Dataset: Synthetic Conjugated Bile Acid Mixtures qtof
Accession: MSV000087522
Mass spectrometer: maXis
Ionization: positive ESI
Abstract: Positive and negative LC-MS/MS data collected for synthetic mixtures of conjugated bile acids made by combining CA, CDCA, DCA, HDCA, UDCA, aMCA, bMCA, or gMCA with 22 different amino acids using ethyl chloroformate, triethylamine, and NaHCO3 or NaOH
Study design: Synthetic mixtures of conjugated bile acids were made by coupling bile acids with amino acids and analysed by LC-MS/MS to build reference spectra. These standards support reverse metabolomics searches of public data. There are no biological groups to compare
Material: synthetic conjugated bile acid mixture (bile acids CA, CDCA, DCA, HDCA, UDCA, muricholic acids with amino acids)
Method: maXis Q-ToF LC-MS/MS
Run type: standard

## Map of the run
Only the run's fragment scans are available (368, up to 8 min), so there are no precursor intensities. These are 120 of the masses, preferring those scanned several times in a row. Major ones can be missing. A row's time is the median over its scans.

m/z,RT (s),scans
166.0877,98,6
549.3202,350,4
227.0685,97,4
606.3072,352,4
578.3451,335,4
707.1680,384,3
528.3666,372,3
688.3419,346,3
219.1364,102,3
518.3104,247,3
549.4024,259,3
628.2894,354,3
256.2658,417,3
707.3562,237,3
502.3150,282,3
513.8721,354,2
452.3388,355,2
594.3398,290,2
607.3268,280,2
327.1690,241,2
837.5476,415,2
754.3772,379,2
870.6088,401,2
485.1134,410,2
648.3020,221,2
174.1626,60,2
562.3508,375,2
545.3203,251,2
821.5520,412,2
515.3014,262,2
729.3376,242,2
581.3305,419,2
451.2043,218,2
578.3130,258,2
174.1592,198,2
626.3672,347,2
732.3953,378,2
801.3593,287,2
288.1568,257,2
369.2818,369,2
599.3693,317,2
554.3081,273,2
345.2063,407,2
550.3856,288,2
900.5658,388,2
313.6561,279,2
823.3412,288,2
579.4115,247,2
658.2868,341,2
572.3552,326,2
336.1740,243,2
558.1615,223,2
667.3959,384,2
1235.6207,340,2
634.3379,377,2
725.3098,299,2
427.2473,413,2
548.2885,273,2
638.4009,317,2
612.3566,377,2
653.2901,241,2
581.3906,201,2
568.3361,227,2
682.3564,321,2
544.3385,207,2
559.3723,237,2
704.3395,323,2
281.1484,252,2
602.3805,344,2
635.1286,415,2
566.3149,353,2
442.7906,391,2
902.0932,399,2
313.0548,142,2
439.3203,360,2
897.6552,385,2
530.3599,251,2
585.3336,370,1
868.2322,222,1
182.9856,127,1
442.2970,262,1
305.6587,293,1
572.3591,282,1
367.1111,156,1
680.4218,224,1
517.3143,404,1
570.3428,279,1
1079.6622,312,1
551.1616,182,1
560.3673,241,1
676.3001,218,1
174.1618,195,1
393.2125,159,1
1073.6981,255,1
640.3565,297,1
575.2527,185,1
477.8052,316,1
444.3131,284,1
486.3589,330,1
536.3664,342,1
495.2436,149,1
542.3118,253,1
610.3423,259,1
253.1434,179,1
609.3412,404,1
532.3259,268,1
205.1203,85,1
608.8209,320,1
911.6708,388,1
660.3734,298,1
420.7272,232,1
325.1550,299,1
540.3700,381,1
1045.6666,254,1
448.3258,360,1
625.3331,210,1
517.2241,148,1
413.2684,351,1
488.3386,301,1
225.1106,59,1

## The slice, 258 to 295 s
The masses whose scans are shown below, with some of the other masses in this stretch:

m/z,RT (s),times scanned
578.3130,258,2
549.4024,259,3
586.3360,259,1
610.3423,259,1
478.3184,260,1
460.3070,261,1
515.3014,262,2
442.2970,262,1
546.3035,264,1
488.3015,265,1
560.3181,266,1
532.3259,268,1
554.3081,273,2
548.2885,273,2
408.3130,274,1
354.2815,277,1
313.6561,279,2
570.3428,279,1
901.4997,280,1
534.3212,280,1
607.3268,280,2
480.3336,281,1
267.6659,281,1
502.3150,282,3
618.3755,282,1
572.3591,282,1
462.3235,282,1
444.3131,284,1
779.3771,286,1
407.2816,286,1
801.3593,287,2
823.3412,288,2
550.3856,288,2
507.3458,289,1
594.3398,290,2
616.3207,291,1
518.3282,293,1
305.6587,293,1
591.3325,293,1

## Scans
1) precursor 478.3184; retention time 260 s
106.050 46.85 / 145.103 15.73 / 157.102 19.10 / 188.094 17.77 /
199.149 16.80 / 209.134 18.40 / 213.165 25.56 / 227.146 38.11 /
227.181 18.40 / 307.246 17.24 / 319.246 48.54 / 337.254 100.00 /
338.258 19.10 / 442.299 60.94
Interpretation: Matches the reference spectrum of Ser-CA. Formula C27H45NO7, ion [M+H-H2O]+, structure CC(CCC(=O)NC(CO)C(=O)O)C1CCC2C3C(O)CC4CC(O)CCC4(C)C3CC(O)C12C.
Fragment ions: 442.299 C27H40NO4+ | 337.254 C24H33O+ | 319.246 C24H31+ | 227.181 C17H23+ | 227.146 C16H19O+ | 213.165 C16H21+ | 209.134 C16H17+ | 199.149 C15H19+ | 188.094 C8H14NO4+ from *C(C)CCC(=O)NC(CO)C(=O)O | 157.102 C12H13+ | 145.103 C11H13+ | 106.050 C3H8NO3+

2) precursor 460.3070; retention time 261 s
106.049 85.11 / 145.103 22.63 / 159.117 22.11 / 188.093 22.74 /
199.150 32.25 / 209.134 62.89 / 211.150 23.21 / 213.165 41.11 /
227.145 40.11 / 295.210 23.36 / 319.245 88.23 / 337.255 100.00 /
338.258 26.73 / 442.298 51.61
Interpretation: Comes out with scan 1, and together they fit one molecule, C27H45NO7, as [M+H-H2O]+ there and [M+H-2H2O]+ here. The ion is then C27H42NO5+.
Fragment ions: 442.298 C27H40NO4+ | 337.255 C24H33O+ | 319.245 C24H31+ | 295.210 C21H27O+ | 227.145 C16H19O+ | 213.165 C16H21+ | 211.150 C16H19+ | 209.134 C16H17+ | 199.150 C15H19+ | 188.093 C8H14NO4+ | 159.117 C12H15+ | 145.103 C11H13+ | 106.049 C3H8NO3+

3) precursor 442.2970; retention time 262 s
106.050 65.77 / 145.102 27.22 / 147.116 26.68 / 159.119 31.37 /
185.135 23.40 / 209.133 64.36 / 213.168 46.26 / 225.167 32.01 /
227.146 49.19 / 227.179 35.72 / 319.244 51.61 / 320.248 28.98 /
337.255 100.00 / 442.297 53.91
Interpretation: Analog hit: Ala-CA | CC(NC(=O)CCC(C)C1CCC2C3C(O)CC4CC(O)CCC4(C)C3CC(O)C12C)C(=O)O | [M+H-2H2O]+ | delta -2.0157 | -H2. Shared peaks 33, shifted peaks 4. That gives C27H40NO4+. The scaffold is a hypothesis.
Fragment ions: 442.297 C27H40NO4+ precursor | 337.255 C24H33O+ | 319.244 C24H31+ | 227.146 C16H19O+ | 225.167 C17H21+ | 209.133 C16H17+ | 185.135 C14H17+ | 159.119 C12H15+ | 145.102 C11H13+

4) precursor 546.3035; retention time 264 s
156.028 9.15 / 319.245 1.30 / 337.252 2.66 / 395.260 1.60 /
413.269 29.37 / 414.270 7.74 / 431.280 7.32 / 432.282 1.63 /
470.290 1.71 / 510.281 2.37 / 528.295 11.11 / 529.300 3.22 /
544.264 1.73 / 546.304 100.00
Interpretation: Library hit: Asp-CA; C28H45NO8; [M+Na]+; CC(CCC(=O)NC(CC(=O)O)C(=O)O)C1CCC2C3C(O)CC4CC(O)CCC4(C)C3CC(O)C12C.
Fragment ions: 546.304 C28H45NNaO8+ precursor | 528.295 C28H43NNaO7+ | 337.252 C22H34NaO+ | 156.028 C4H7NNaO4+

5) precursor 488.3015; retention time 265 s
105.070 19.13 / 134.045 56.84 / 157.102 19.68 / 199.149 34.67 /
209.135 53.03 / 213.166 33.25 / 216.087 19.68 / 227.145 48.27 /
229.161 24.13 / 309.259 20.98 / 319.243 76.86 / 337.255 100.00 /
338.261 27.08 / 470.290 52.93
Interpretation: Best ion formula, uncertain: C28H42NO6+. A better scan would help confirm this. (p = 0.78).
Fragment ions: 470.290 C28H40NO5+ | 337.255 C24H33O+ | 319.243 C24H31+ | 309.259 C23H33+ | 229.161 C16H21O+ | 227.145 C16H19O+ | 216.087 C9H14NO5+ | 213.166 C16H21+ | 209.135 C16H17+ | 199.149 C15H19+ | 157.102 C12H13+ | 134.045 C4H8NO4+ | 105.070 C8H9+
Chance of each structure: Asp-bMCA, CC(CCC(=O)NC(CC(=O)O)C(=O)O)C1CCC2C3C(O)C(O)C4CC(O)CCC4(C)C3CCC12C as [M+H-2H2O]+ (in silico): 9% | 7-oxoasparaginolithocholic acid, CC(CCC(=O)NC(CC(=O)O)C(=O)O)C1CCC2C3C(=O)CC4CC(O)CCC4(C)C3CCC12C as [M+H-H2O]+: 3% | other: 88%

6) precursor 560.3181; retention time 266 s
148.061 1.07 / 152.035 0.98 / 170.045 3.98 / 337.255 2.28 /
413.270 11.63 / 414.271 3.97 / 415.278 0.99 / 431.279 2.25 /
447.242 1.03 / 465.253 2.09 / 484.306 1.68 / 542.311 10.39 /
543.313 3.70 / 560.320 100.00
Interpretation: Level 2: Glu-CA | C29H47NO8 | [M+Na]+ | CC(CCC(=O)NC(CCC(=O)O)C(=O)O)C1CCC2C3C(O)CC4CC(O)CCC4(C)C3CC(O)C12C.
Fragment ions: 560.320 C29H47NNaO8+ precursor | 542.311 C29H45NNaO7+ | 431.279 C24H40NaO5+ | 152.035 C7H6NO3+ | 148.061 C5H10NO4+ from *NC(CCC(=O)O)C(=O)O

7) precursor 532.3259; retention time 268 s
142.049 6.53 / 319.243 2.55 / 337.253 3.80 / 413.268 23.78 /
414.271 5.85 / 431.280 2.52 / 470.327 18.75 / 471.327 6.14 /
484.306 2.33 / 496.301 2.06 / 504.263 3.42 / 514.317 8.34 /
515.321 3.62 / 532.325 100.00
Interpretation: Level 2: Thr-CA | C28H47NO7 | [M+Na]+ | CC(O)C(NC(=O)CCC(C)C1CCC2C3C(O)CC4CC(O)CCC4(C)C3CC(O)C12C)C(=O)O.
Fragment ions: 532.325 C28H47NNaO7+ precursor | 514.317 C28H45NNaO6+ | 470.327 C27H45NNaO4+ | 337.253 C22H34NaO+ | 142.049 C4H9NNaO3+

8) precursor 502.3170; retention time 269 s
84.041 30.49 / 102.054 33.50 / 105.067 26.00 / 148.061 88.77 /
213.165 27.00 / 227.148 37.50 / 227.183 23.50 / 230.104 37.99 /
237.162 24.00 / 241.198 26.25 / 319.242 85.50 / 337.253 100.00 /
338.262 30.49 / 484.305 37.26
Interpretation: Best ion formula, uncertain: C27H45NNaO6+. A better scan would help confirm this. (p = 0.55).
Fragment ions: 484.305 C27H43NNaO5+ | 241.198 C18H25+ | 230.104 C10H16NO5+ | 227.183 C17H23+ | 148.061 C5H10NO4+ | 84.041 C2H7NNaO+

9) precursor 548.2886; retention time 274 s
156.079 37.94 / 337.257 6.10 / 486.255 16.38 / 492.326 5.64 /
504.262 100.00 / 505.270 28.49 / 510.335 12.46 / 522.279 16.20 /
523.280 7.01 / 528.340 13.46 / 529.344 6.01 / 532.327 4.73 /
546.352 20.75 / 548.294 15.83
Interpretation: Candidate ion formulas, none certain: C26H46NO9S+ 0.10. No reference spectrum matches.

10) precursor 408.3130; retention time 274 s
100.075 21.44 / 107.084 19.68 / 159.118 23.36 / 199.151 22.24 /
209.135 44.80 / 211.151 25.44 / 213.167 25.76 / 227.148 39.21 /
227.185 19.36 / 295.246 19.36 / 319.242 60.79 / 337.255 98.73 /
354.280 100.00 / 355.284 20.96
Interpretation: Likely formula C24H41NO4 ([M+H]+, ion C24H42NO4+). (p = 0.87). Likely class: Steroids and steroid derivatives.
Fragment ions: 354.280 C24H36NO+ | 337.255 C24H33O+ | 319.242 C24H31+ | 295.246 C22H31+ | 213.167 C16H21+ | 211.151 C16H19+ | 209.135 C16H17+ | 199.151 C15H19+ | 159.118 C12H15+ | 100.075 C5H10NO+
Chance of each structure for C24H41NO4 [M+H]+: CC(CCC(N)=O)C1CCC2C3C(O)CC4CC(O)CCC4(C)C3CC(O)C12C: 45% | CC(CCC(=O)O)C1CCC2C3C(O)CC4CC(N)CCC4(C)C3CC(O)C12C: 5% | other: 50%

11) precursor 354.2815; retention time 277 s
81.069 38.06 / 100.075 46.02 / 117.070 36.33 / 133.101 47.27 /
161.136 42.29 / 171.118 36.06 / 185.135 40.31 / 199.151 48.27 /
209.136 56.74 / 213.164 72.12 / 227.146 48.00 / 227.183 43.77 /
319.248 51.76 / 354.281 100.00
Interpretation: Neutral losses: H2O + NH3 to 319.248. By mass alone: 171.118 C13H15+. No formula scored well. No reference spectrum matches.

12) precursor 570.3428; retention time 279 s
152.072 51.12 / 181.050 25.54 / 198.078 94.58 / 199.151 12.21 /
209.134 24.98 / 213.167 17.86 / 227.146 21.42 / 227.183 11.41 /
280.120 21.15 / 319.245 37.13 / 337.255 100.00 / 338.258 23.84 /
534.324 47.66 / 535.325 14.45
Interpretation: Ion formula C33H48NO7+; adduct and structure open. (p = 1.00).
Fragment ions: 534.324 C33H44NO5+ | 337.255 C24H33O+ | 319.245 C24H31+ | 280.120 C14H18NO5+ | 227.183 C17H23+ | 227.146 C16H19O+ | 213.167 C16H21+ | 209.134 C16H17+ | 199.151 C15H19+ | 198.078 C9H12NO4+ | 181.050 C9H9O4+ | 152.072 C8H10NO2+

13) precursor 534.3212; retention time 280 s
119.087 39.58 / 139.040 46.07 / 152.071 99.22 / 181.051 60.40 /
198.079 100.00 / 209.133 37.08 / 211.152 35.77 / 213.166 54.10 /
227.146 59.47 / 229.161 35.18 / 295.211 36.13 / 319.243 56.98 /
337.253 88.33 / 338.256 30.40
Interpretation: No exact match. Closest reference: Ldopa-dca, CC(CCC(=O)NC(Cc1ccc(O)c(O)c1)C(=O)O)C1CCC2C3CCC4CC(O)CCC4(C)C3CC(O)C12C ([M+H-2H2O]+ 536.3370), shifted by -2.0157 (-H2). (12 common, 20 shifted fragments) Ion formula C33H44NO5+. The scaffold is a hypothesis.
Fragment ions: 337.253 C24H33O+ | 319.243 C24H31+ | 229.161 C16H21O+ | 227.146 C16H19O+ | 213.166 C16H21+ | 209.133 C16H17+ | 198.079 C9H12NO4+ | 181.051 C9H9O4+ | 152.071 C8H10NO2+ | 139.040 C7H7O3+ | 119.087 C9H11+

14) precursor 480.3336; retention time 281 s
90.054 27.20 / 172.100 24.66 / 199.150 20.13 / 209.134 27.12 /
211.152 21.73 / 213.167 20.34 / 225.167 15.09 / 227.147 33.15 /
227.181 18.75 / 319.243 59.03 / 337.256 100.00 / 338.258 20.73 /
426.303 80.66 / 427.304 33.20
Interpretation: Putatively Ala-CA (C27H45NO6, [M+H]+): CC(NC(=O)CCC(C)C1CCC2C3C(O)CC4CC(O)CCC4(C)C3CC(O)C12C)C(=O)O.
Fragment ions: 426.303 C27H40NO3+ | 337.256 C24H33O+ | 319.243 C24H31+ | 227.181 C17H23+ | 227.147 C16H19O+ | 225.167 C17H21+ | 213.167 C16H21+ | 209.134 C16H17+ | 199.150 C15H19+ | 172.100 C8H14NO3+ from *C(C)CCC(=O)NC(C)C(=O)O

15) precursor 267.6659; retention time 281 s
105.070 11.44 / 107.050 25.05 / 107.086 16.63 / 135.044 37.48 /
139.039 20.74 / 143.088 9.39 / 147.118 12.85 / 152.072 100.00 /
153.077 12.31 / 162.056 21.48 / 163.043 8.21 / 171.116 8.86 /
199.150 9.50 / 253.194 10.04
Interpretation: No formula scored well. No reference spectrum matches.

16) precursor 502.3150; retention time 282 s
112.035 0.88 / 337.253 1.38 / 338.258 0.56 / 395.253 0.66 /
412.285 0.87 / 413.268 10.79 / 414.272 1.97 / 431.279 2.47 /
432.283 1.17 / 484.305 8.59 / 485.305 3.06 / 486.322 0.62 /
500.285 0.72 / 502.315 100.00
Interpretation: Appears at about the same time as scan 14, and together they fit one molecule, C27H45NO6, as [M+H]+ there and [M+Na]+ here. C27H45NO6, [M+Na]+: Ala-CA or an isomer (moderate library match). CC(NC(=O)CCC(C)C1CCC2C3C(O)CC4CC(O)CCC4(C)C3CC(O)C12C)C(=O)O The isomer Cholylsarcosine (CC(CCC(=O)N(C)CC(=O)O)C1CCC2C3C(O)CC4CC(O)CCC4(C)C3CC(O)C12C) fits about as well.
Fragment ions: 502.315 C27H45NNaO6+ precursor | 484.305 C27H43NNaO5+ | 413.268 C24H38NaO4+

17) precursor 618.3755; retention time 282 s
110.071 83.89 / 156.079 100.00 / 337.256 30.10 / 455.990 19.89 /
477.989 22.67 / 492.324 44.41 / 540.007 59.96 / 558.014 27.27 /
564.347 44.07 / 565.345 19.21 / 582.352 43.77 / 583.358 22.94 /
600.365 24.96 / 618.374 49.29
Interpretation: Neutral losses: H2O to 600.365, 3 H2O to 564.347. No formula scored well. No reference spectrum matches.

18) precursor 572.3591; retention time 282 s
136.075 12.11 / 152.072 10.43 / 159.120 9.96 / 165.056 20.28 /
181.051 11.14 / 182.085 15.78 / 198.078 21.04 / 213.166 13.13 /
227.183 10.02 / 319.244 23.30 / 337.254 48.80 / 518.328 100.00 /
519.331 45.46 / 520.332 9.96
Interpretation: [M+H]+ of C33H49NO7; probably Tyr-CA, CC(CCC(=O)NC(Cc1ccc(O)cc1)C(=O)O)C1CCC2C3C(O)CC4CC(O)CCC4(C)C3CC(O)C12C or a near isomer. (p = 0.87).
Fragment ions: 518.328 C33H44NO4+ | 337.254 C24H33O+ | 319.244 C24H31+ | 227.183 C17H23+ | 213.166 C16H21+ | 198.078 C9H12NO4+ | 181.051 C9H9O4+ | 165.056 C9H9O3+ | 152.072 C8H10NO2+
Chance of each structure for C33H49NO7 [M+H]+: Tyr-CA, CC(CCC(=O)NC(Cc1ccc(O)cc1)C(=O)O)C1CCC2C3C(O)CC4CC(O)CCC4(C)C3CC(O)C12C: 32% | other: 68%

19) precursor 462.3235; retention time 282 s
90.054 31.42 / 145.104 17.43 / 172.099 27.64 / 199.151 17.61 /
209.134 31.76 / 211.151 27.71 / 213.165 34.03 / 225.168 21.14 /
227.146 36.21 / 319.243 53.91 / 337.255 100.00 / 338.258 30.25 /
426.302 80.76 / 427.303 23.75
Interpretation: Appears at about the same time as scan 14, and together they fit one molecule, C27H45NO6, as [M+H]+ there and [M+H-H2O]+ here. The ion is then C27H44NO5+.
Fragment ions: 426.302 C27H40NO3+ | 337.255 C24H33O+ | 319.243 C24H31+ | 227.146 C16H19O+ | 213.165 C16H21+ | 211.151 C16H19+ | 209.134 C16H17+ | 199.151 C15H19+ | 172.099 C8H14NO3+

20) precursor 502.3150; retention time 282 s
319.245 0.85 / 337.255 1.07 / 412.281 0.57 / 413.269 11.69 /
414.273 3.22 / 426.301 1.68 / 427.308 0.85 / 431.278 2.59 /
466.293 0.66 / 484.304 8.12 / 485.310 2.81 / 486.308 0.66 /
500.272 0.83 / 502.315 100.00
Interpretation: Comes out with scan 14, and together they fit one molecule, C27H45NO6, as [M+H]+ there and [M+Na]+ here. Level 3: C27H45NO6 | [M+Na]+ | Ala-CA or isomer | CC(NC(=O)CCC(C)C1CCC2C3C(O)CC4CC(O)CCC4(C)C3CC(O)C12C)C(=O)O.
Fragment ions: 502.315 C27H45NNaO6+ precursor | 484.304 C27H43NNaO5+ | 431.278 C24H40NaO5+ | 319.245 C24H31+

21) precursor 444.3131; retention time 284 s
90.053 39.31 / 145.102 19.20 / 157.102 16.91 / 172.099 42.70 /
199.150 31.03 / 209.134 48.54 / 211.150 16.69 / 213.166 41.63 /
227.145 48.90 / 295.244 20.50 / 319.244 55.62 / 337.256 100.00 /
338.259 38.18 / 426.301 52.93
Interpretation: Appears at about the same time as scan 14, and the two masses fit one molecule, C27H45NO6, as [M+H]+ there and [M+H-2H2O]+ here. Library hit: Ala-CA; C27H45NO6; [M+H-2H2O]+; CC(NC(=O)CCC(C)C1CCC2C3C(O)CC4CC(O)CCC4(C)C3CC(O)C12C)C(=O)O.
Fragment ions: 426.301 C27H40NO3+ | 337.256 C24H33O+ | 319.244 C24H31+ | 295.244 C22H31+ | 227.145 C16H19O+ | 213.166 C16H21+ | 211.150 C16H19+ | 209.134 C16H17+ | 199.150 C15H19+ | 172.099 C8H14NO3+ from *C(C)CCC(=O)NC(C)C(=O)O | 157.102 C12H13+ | 145.102 C11H13+

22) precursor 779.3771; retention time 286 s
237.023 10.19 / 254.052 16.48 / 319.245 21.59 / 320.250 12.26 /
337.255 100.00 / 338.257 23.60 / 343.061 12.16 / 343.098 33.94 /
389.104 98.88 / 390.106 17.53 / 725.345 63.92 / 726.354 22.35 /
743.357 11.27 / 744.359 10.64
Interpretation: Neutral losses: 2 H2O to 743.357, 3 H2O to 725.345. No formula scored well. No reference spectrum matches.

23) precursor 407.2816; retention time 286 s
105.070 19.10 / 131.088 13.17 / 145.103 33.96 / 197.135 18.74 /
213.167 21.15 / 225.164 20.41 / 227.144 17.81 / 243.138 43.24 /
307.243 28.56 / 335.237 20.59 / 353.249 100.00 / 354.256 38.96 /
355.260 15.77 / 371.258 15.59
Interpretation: Ion formula C24H39O5+; adduct and structure open. (p = 0.97).
Fragment ions: 371.258 C24H35O3+ | 353.249 C24H33O2+ | 335.237 C24H31O+ | 307.243 C23H31+ | 213.167 C16H21+ | 197.135 C15H17+ | 145.103 C11H13+ | 131.088 C10H11+ | 105.070 C8H9+
Chance of each structure for C24H38O5 [M+H]+: 3-alpha-7-beta-12-keto, CC(CCC(=O)O)C1CCC2C3C(O)CC4CC(O)CCC4(C)C3CC(=O)C12C: 11% | CC(CCC(=O)O)C1CCC2C3C(=CC(O)C12C)C1(C)CCC(O)CC1CC3O: 3% | CC(CCC(=O)O)C1CCC2C3CCC4CC(O)CCC4(C)C3C(O)C(=O)C12C: 3% | other: 83%

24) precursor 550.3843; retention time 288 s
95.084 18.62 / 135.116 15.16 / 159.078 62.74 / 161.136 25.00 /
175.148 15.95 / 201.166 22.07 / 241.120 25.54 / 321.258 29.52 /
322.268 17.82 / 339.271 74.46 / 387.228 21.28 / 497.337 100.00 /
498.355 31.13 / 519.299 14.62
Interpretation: Best ion formula, uncertain: C30H52N3O6+. (p = 0.89).
Fragment ions: 498.355 C26H48N3O6+ | 497.337 C30H45N2O4+ | 339.271 C24H35O+ | 321.258 C19H33N2O2+ | 241.120 C11H17N2O4+ | 201.166 C15H21+ | 175.148 C13H19+ | 159.078 C6H11N2O3+
Chance of each structure for C30H51N3O6 [M+H]+: Citrulline-DCA, CC(CCC(=O)NC(CCCNC(N)=O)C(=O)O)C1CCC2C3CCC4CC(O)CCC4(C)C3CC(O)C12C: 7% | Citrulline-UDCA, CC(CCC(=O)NC(CCCNC(N)=O)C(=O)O)C1CCC2C3C(O)CC4CC(O)CCC4(C)C3CCC12C: 6% | other: 87%

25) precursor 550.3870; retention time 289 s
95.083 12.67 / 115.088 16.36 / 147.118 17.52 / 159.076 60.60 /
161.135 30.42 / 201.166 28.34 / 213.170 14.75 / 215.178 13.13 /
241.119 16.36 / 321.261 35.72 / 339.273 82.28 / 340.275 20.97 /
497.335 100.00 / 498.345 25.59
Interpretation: Ion formula C30H52N3O6+; adduct and structure open. (p = 0.97).
Fragment ions: 339.273 C24H35O+ | 241.119 C11H17N2O4+ | 215.178 C11H23N2O2+ | 201.166 C15H21+ | 161.135 C12H17+ | 159.076 C6H11N2O3+ | 147.118 C11H15+ | 115.088 C5H11N2O+

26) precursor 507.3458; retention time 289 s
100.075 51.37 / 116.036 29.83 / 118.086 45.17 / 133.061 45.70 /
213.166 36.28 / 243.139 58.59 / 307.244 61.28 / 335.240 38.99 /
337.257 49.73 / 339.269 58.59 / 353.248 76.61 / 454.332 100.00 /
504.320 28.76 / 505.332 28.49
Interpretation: [M+H]+ of C28H46N2O6; probably Asn-UDCA, CC(CCC(=O)NC(CC(N)=O)C(=O)O)C1CCC2C3C(O)CC4CC(O)CCC4(C)C3CCC12C or a near isomer. A better scan would help confirm this. (p = 0.80).
Fragment ions: 353.248 C19H33N2O4+ | 243.139 C16H19O2+ | 213.166 C16H21+ | 133.061 C4H9N2O3+ | 118.086 C5H12NO2+ | 116.036 C4H6NO3+ | 100.075 C5H10NO+

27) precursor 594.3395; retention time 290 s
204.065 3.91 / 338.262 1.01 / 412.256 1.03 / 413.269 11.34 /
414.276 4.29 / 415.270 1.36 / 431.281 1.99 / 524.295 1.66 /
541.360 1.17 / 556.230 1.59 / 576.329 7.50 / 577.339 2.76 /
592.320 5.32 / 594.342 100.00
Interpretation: [M+Na]+ of C33H49NO7; probably Tyr-CA, CC(CCC(=O)NC(Cc1ccc(O)cc1)C(=O)O)C1CCC2C3C(O)CC4CC(O)CCC4(C)C3CC(O)C12C or a near isomer. (p = 0.84). Likely class: Steroids and steroid derivatives.
Fragment ions: 594.342 C33H49NNaO7+ precursor | 576.329 C33H47NNaO6+ | 541.360 C33H49O6+ | 204.065 C9H11NNaO3+
Chance of each structure for C33H49NO7 [M+Na]+: Tyr-CA, CC(CCC(=O)NC(Cc1ccc(O)cc1)C(=O)O)C1CCC2C3C(O)CC4CC(O)CCC4(C)C3CC(O)C12C: 20% | CC(CCC(=O)NC(Cc1ccc(O)cc1)C(=O)O)C1C(O)CC2C3C(O)CC4CC(O)CCC4(C)C3CCC21C (in silico): 3% | other: 77%

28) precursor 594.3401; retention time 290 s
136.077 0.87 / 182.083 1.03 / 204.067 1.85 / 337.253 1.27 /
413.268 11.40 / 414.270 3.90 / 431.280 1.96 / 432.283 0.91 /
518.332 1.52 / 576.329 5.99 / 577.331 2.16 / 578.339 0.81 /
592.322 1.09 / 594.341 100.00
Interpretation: [M+Na]+ of Tyr-CA (C33H49NO7); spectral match. CC(CCC(=O)NC(Cc1ccc(O)cc1)C(=O)O)C1CCC2C3C(O)CC4CC(O)CCC4(C)C3CC(O)C12C.
Fragment ions: 594.341 C33H49NNaO7+ precursor | 576.329 C33H47NNaO6+ | 413.268 C24H38NaO4+ | 204.067 C11H10NO3+ | 182.083 C9H12NO3+ from *NC(Cc1ccc(O)cc1)C(=O)O | 136.077 C8H10NO+ tyrosine immonium

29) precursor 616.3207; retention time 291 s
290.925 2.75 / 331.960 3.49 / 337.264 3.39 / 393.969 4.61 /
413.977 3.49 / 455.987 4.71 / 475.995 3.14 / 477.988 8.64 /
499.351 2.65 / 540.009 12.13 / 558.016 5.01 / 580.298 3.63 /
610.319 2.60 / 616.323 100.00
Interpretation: Comes out with scan 27, and together they fit one molecule, C33H49NO7, as [M+Na]+ there and [M+2Na-H]+ here. Going by this scan only: No formula scored well. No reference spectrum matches.

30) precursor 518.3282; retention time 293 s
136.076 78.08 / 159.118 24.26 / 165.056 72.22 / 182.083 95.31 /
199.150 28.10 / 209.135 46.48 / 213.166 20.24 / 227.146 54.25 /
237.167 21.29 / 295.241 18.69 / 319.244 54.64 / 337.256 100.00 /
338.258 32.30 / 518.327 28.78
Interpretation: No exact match. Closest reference: Tyr-CA, CC(CCC(=O)NC(Cc1ccc(O)cc1)C(=O)O)C1CCC2C3C(O)CC4CC(O)CCC4(C)C3CC(O)C12C ([M+H-2H2O]+ 536.3370), shifted by -18.0106 (-H2O). 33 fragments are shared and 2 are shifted. Ion formula C33H44NO4+. The link is tentative.
Fragment ions: 518.327 C33H44NO4+ precursor | 337.256 C24H33O+ | 319.244 C24H31+ | 237.167 C18H21+ | 227.146 C16H19O+ | 213.166 C16H21+ | 209.135 C16H17+ | 199.150 C15H19+ | 182.083 C9H12NO3+ | 165.056 C9H9O3+ | 159.118 C12H15+ | 136.076 C8H10NO+

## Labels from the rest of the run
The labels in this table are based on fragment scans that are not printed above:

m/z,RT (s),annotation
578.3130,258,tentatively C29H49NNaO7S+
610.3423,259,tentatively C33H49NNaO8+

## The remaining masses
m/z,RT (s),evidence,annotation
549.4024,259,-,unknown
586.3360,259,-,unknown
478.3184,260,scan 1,"putatively Ser-CA, C27H45NO7 [M+H-H2O]+"
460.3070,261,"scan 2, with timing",probably [M+H-2H2O]+ of the molecule that gives 478.3184 (putatively Ser-CA)
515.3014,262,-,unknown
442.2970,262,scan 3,C27H40NO4+
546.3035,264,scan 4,"putatively Asp-CA, C28H45NO8 [M+Na]+"
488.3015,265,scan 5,tentatively C28H42NO6+
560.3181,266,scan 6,"putatively Glu-CA, C29H47NO8 [M+Na]+"
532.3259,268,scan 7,"putatively Thr-CA, C28H47NO7 [M+Na]+"
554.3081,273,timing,probably [M+2Na-H]+ of the molecule that gives 532.3259 (putatively Thr-CA)
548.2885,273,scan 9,unknown
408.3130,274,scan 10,probably C24H41NO4 [M+H]+
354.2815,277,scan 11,unknown
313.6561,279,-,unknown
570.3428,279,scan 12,C33H48NO7+
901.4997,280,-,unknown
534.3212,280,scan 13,C33H44NO5+
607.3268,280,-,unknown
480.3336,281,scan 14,"putatively Ala-CA, C27H45NO6 [M+H]+"
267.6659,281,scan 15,unknown
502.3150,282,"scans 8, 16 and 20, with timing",probably [M+Na]+ of the molecule that gives 480.3336 (putatively Ala-CA)
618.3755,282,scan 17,unknown
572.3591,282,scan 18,"likely Tyr-CA or an isomer, C33H49NO7 [M+H]+"
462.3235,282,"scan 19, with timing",probably [M+H-H2O]+ of the molecule that gives 480.3336 (putatively Ala-CA)
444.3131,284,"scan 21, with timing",probably [M+H-2H2O]+ of the molecule that gives 480.3336 (putatively Ala-CA)
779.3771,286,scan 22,unknown
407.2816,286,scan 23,C24H39O5+
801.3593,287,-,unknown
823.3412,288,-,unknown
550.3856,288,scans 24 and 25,tentatively C30H52N3O6+
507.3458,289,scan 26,"likely Asn-UDCA or an isomer, C28H46N2O6 [M+H]+"
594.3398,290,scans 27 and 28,"likely Tyr-CA or an isomer, C33H49NO7 [M+Na]+"
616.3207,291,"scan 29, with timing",probably [M+2Na-H]+ of the molecule that gives 594.3398 (likely Tyr-CA or an isomer)
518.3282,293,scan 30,C33H44NO4+
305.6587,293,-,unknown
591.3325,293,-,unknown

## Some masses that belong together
- At 260 s, 2 masses probably come from one molecule, putatively Ser-CA (C27H45NO7): 478.3184 [M+H-H2O]+ and 460.3070 [M+H-2H2O]+.
- At 268 s, 2 masses probably come from one molecule, putatively Thr-CA (C28H47NO7): 532.3259 [M+Na]+ and 554.3081 [M+2Na-H]+.
- At 281 s, 4 masses probably come from one molecule, putatively Ala-CA (C27H45NO6): 480.3336 [M+H]+, 502.3150 [M+Na]+, 462.3235 [M+H-H2O]+ and 444.3131 [M+H-2H2O]+.
- At 290 s, 2 masses probably come from one molecule, likely Tyr-CA or an isomer (C33H49NO7): 594.3398 [M+Na]+ and 616.3207 [M+2Na-H]+.